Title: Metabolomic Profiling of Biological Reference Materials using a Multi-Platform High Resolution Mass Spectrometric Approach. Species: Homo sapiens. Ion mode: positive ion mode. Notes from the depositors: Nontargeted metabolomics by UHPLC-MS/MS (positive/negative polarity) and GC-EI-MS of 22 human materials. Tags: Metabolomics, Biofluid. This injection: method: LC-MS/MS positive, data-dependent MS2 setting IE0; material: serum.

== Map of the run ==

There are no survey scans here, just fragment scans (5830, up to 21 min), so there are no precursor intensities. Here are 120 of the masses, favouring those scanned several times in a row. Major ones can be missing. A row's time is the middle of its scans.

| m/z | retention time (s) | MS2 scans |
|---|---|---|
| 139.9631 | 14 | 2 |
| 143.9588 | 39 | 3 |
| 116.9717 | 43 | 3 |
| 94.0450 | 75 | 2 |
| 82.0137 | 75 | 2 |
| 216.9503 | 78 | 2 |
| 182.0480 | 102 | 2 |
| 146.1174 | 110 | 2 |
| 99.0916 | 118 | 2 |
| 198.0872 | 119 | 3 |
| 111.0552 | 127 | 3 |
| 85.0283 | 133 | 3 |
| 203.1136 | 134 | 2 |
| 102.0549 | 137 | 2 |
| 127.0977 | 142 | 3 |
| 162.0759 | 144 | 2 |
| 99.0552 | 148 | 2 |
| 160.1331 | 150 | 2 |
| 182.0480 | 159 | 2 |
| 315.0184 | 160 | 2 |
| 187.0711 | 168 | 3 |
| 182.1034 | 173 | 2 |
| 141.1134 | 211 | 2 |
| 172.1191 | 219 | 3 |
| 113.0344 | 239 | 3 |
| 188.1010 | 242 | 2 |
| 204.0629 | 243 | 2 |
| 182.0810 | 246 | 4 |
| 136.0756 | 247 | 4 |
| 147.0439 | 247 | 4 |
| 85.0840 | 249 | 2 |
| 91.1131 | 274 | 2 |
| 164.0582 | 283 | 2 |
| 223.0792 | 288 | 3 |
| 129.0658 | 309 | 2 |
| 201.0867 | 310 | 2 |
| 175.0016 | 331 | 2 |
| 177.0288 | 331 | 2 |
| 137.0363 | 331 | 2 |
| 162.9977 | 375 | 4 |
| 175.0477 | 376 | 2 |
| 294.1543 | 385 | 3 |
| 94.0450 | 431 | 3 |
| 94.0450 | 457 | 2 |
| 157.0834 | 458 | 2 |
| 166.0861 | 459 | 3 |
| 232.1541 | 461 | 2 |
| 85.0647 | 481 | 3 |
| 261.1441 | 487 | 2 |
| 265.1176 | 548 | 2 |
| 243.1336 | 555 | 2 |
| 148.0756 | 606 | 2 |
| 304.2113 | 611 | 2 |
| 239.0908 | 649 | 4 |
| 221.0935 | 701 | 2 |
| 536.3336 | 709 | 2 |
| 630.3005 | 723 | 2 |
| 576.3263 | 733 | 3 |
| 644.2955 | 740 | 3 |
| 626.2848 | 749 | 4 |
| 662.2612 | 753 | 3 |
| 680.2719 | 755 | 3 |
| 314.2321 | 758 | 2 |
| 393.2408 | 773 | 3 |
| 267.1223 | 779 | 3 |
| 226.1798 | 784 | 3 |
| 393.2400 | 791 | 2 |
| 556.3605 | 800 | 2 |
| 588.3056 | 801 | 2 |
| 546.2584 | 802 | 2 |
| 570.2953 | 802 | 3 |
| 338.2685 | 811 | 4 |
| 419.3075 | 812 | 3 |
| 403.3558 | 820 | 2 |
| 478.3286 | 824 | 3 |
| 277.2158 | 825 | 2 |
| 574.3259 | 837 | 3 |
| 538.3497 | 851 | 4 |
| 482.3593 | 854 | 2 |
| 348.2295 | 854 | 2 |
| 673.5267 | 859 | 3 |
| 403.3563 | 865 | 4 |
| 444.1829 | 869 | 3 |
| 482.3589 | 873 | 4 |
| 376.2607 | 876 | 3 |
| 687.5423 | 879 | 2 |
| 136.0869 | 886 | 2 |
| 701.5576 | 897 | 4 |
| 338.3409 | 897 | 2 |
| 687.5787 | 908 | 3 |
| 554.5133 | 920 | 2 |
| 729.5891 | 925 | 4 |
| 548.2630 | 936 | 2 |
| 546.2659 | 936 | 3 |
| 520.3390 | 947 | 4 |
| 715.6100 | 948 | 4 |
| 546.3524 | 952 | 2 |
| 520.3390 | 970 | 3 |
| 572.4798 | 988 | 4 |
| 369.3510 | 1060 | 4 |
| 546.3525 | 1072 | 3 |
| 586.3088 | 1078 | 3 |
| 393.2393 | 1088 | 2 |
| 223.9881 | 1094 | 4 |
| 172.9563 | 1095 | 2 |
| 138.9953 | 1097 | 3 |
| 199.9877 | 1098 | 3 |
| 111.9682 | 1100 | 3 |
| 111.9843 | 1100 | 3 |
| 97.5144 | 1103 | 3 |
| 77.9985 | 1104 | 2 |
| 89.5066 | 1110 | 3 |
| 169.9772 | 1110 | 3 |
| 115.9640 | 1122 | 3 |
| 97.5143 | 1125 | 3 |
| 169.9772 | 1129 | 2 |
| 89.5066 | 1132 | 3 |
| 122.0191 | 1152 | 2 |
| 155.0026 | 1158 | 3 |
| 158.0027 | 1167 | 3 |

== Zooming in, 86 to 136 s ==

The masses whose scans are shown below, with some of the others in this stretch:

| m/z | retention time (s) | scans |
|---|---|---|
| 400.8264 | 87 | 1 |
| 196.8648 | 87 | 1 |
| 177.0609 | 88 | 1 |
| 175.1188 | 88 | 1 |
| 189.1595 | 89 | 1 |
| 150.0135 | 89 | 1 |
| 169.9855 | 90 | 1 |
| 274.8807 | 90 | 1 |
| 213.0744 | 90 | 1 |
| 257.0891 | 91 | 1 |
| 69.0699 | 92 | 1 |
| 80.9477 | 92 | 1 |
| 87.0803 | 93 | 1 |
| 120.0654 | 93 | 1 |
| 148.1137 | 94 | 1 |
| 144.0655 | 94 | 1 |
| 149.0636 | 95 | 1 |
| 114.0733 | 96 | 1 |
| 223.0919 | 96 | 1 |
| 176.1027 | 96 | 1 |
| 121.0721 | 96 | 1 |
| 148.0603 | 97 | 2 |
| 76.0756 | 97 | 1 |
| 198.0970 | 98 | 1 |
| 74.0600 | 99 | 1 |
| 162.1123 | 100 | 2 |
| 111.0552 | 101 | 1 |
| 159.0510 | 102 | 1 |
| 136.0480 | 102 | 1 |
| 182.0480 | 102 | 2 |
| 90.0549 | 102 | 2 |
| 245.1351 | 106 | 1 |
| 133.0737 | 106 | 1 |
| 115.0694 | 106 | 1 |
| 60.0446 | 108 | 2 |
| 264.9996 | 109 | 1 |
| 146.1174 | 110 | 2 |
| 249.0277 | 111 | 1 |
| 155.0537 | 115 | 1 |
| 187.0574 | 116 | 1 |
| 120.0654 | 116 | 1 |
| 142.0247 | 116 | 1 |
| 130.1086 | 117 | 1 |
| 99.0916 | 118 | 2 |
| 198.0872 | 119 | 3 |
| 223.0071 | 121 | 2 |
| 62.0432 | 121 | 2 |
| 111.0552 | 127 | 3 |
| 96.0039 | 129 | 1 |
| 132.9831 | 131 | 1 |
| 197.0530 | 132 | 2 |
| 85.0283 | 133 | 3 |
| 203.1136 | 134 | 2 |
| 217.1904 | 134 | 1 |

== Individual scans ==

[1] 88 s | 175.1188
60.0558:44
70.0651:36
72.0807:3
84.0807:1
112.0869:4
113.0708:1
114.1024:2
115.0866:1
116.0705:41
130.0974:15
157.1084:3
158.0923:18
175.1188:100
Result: [M+H]+ of Arginine (C6H14N4O2); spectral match. N=C(N)NCCCC(N)C(=O)O. Belongs to Organic acids and derivatives / Carboxylic acids and derivatives.
Fragment ions:
  70.0651 C4H8N+
  72.0807 C4H10N+
  112.0869 C5H10N3+ loss of CH5NO2
  113.0708 C5H9N2O+ loss of CH6N2O
  114.1024 C5H12N3+ loss of CH3NO2
  115.0866 C5H11N2O+ loss of CH4N2O
  116.0705 C5H10NO2+ (*CCCC(N)C(=O)O)
  130.0974 C5H12N3O+ loss of CH3NO
  157.1084 C6H13N4O+ loss of H2O
  158.0923 C6H12N3O2+ loss of NH3
  175.1188 C6H15N4O2+ precursor

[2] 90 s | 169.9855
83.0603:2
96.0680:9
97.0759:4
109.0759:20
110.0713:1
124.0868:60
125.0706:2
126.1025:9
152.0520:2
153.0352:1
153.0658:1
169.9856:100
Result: Formula: undetermined. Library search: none.

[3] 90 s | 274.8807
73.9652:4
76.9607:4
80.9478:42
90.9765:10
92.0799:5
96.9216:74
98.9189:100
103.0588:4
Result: Reads as inorganic or metal-containing ion.

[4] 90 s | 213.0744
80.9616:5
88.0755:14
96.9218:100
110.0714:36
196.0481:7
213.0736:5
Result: Appears at about the same time as scan 1, and together they fit one molecule, C6H14N4O2, as [M+H]+ there and [M+K]+ here. The ion is then C6H14KN4O2+.

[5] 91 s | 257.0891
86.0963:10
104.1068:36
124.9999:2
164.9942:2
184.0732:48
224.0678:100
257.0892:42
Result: Ion formula C7H18N2O6P+; adduct and structure open. This ion alone may not settle the call.

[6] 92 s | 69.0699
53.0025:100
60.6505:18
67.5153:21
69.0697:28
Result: Ion formula C5H9+; adduct and structure open. This ion alone may not settle the call.

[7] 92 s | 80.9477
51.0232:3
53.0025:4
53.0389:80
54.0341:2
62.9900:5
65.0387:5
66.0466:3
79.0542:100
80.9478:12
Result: Formula: undetermined. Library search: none.

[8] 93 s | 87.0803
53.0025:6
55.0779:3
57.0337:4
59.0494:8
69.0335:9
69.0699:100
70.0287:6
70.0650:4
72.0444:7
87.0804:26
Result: Likely formula C5H10O ([M+H]+, ion C5H11O+). This scan alone may not settle the call.
Fragment ions:
  59.0494 C3H7O+ loss of C2H4
  69.0699 C5H9+ loss of H2O
  87.0804 C5H11O+ precursor
Ranked candidates for C5H10O [M+H]+:
  0.23 Cyclopentanol, OC1CCCC1
  0.05 2-Methyltetrahydrofuran, CC1CCCO1
  0.04 Isoprenol, C=C(C)CCO
  0.03 Tetrahydropyran, C1CCOCC1
  0.65 something else

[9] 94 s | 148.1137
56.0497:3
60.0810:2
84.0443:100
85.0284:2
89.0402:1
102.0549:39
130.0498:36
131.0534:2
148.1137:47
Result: Formula: undetermined. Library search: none.

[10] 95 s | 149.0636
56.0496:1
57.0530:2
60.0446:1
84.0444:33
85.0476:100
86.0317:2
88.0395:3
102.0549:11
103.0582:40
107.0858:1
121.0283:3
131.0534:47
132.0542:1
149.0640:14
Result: Ion formula C5H10NO4+; adduct and structure open. The selected precursor is its M+1 isotope peak.

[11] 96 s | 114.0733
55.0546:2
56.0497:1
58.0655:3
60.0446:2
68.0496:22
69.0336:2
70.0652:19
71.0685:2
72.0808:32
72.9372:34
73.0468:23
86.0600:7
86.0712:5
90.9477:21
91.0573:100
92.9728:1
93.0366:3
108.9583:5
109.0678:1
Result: Formula: undetermined. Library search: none.

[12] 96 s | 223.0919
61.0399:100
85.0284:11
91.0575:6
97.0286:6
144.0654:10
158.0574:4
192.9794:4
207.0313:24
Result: Tentatively NC(=O)NC1OC(CO)C(O)C(O)C1O (C7H14N2O6, [M+H]+). Class: Organooxygen compounds.
Fragment ions:
  85.0284 C4H5O2+
  97.0286 C5H5O2+
  144.0654 C6H10NO3+ loss of CH5NO3
Ranked candidates for C7H14N2O6 [M+H]+:
  0.56 NC(=O)NC1OC(CO)C(O)C(O)C1O
  0.44 something else

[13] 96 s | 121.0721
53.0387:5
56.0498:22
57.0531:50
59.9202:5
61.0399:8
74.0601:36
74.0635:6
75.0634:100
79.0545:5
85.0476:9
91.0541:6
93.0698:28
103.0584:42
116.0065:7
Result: By mass alone: 74.0601 C3H8NO+, 56.0498 C3H6N+, 53.0387 C4H5+. Formula: undetermined. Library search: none.

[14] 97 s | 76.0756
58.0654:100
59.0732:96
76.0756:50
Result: Likely Trimethylamine N-oxide, C[N+](C)(C)[O-] (C3H9NO, [M+H]+). Class: Organonitrogen compounds.
Fragment ions:
  58.0654 C3H8N+ loss of H2O
  76.0756 C3H10NO+ precursor
Ranked candidates for C3H9NO [M+H]+:
  0.90 Trimethylamine N-oxide, C[N+](C)(C)[O-]
  0.10 something else

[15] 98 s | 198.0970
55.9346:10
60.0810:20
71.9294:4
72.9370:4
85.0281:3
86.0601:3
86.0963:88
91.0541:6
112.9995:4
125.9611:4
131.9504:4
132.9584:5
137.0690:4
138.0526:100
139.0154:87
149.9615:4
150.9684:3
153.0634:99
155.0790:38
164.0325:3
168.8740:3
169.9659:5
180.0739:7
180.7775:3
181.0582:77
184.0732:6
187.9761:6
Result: Tentative composition C6H16NO6+. This ion alone may not settle the call.
Fragment ions:
  60.0810 C3H10N+
  86.0963 C5H12N+

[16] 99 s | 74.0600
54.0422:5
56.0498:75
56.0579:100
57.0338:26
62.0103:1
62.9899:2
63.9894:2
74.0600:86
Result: Likely formula C3H7NO ([M+H]+, ion C3H8NO+).
Fragment ions:
  56.0498 C3H6N+ loss of H2O
  57.0338 C3H5O+ loss of NH3
  74.0600 C3H8NO+ precursor
Ranked candidates for C3H7NO [M+H]+:
  0.14 Propanamide, CCC(N)=O
  0.13 Aminoacetone, CC(=O)CN
  0.09 2-aminoprop-2-en-1-ol, C=C(N)CO
  0.07 3-Aminopropanal, NCCC=O
  0.05 N-Methylacetamide, CNC(C)=O
  0.52 something else

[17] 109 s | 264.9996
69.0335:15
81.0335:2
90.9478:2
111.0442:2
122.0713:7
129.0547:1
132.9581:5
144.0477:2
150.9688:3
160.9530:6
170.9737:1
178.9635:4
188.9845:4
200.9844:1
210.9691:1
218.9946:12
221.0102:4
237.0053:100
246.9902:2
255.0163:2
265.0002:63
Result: Likely iron adduct ion: FeC7H13O7+.

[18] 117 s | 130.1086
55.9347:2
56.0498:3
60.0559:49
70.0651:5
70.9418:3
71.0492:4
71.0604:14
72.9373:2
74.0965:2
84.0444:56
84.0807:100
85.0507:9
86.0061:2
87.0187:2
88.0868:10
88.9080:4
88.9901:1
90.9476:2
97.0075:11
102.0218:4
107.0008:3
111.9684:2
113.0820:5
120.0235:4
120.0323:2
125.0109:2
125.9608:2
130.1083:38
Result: Likely formula C4H11N5 ([M+H]+, ion C4H12N5+).

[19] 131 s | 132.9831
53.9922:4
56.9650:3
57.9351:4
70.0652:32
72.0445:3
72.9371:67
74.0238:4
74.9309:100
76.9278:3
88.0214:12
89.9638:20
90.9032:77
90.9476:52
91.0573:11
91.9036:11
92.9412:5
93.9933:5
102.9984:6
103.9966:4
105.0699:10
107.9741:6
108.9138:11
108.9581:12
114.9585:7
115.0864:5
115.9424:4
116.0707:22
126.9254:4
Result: Reads as inorganic or metal-containing ion.

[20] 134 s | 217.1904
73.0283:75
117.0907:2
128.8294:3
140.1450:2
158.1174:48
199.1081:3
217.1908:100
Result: Tentative composition C11H25N2O2+. This scan alone may not settle the call.
Fragment ions:
  73.0283 C3H5O2+
  158.1174 C8H16NO2+ loss of C3H9N
  217.1908 C11H25N2O2+ precursor

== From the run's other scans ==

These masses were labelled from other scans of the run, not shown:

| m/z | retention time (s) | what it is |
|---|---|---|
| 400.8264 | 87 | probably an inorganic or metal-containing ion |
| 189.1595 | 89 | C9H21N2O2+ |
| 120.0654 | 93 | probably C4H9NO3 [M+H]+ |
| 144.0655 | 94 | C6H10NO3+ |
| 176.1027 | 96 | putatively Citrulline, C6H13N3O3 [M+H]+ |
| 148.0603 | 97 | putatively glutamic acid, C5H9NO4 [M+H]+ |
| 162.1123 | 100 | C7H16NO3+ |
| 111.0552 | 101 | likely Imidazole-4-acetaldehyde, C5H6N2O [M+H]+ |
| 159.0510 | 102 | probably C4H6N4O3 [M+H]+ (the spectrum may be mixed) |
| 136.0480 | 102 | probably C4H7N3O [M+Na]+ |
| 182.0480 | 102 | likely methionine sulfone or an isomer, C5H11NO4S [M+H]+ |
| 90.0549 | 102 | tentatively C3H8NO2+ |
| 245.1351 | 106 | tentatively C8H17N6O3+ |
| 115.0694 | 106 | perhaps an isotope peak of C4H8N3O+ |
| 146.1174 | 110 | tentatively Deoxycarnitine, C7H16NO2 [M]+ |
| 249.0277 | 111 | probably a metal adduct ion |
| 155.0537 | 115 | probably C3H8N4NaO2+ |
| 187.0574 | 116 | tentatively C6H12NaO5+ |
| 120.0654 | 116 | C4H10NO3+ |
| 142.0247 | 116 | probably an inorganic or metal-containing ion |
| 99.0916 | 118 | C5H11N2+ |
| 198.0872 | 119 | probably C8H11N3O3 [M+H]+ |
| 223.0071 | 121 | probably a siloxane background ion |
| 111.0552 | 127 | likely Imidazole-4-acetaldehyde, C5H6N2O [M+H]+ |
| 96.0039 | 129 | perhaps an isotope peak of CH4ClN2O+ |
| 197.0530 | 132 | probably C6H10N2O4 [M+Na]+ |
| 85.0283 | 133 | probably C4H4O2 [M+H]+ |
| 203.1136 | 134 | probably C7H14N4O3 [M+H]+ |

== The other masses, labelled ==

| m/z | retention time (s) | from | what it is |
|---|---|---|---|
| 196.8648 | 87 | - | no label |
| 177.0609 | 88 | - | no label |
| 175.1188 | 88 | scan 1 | putatively Arginine, C6H14N4O2 [M+H]+ |
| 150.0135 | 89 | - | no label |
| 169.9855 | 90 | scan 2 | no label |
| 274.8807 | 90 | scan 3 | probably an inorganic or metal-containing ion |
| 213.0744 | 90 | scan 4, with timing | probably [M+K]+ of the molecule that gives 175.1188 (putatively Arginine) |
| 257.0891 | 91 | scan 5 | probably C7H18N2O6P+ |
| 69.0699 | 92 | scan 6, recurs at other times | probably C5H9+ (perhaps background, or a peak's tail) |
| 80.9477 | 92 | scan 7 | no label |
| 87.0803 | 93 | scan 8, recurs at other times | probably C5H10O [M+H]+ (perhaps background, or a peak's tail) |
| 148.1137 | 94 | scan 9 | no label |
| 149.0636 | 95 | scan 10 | perhaps an isotope peak of C5H10NO4+ |
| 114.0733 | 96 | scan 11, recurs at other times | no label (perhaps background, or a peak's tail) |
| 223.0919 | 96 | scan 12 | tentatively NC(=O)NC1OC(CO)C(O)C(O)C1O, C7H14N2O6 [M+H]+ |
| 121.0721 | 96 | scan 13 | no label |
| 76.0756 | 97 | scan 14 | likely Trimethylamine N-oxide, C3H9NO [M+H]+ |
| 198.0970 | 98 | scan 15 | tentatively C6H16NO6+ |
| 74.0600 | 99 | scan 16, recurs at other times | probably C3H7NO [M+H]+ (perhaps background, or a peak's tail) |
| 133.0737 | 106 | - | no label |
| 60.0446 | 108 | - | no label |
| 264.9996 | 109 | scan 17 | probably an iron adduct ion |
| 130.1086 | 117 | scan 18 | probably C4H11N5 [M+H]+ |
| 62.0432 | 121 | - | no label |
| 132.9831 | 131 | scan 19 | probably an inorganic or metal-containing ion |
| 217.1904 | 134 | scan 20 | tentatively C11H25N2O2+ |

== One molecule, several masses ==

- At 88 s, 2 masses probably come from one molecule, putatively Arginine (C6H14N4O2): 175.1188 [M+H]+ and 213.0744 [M+K]+.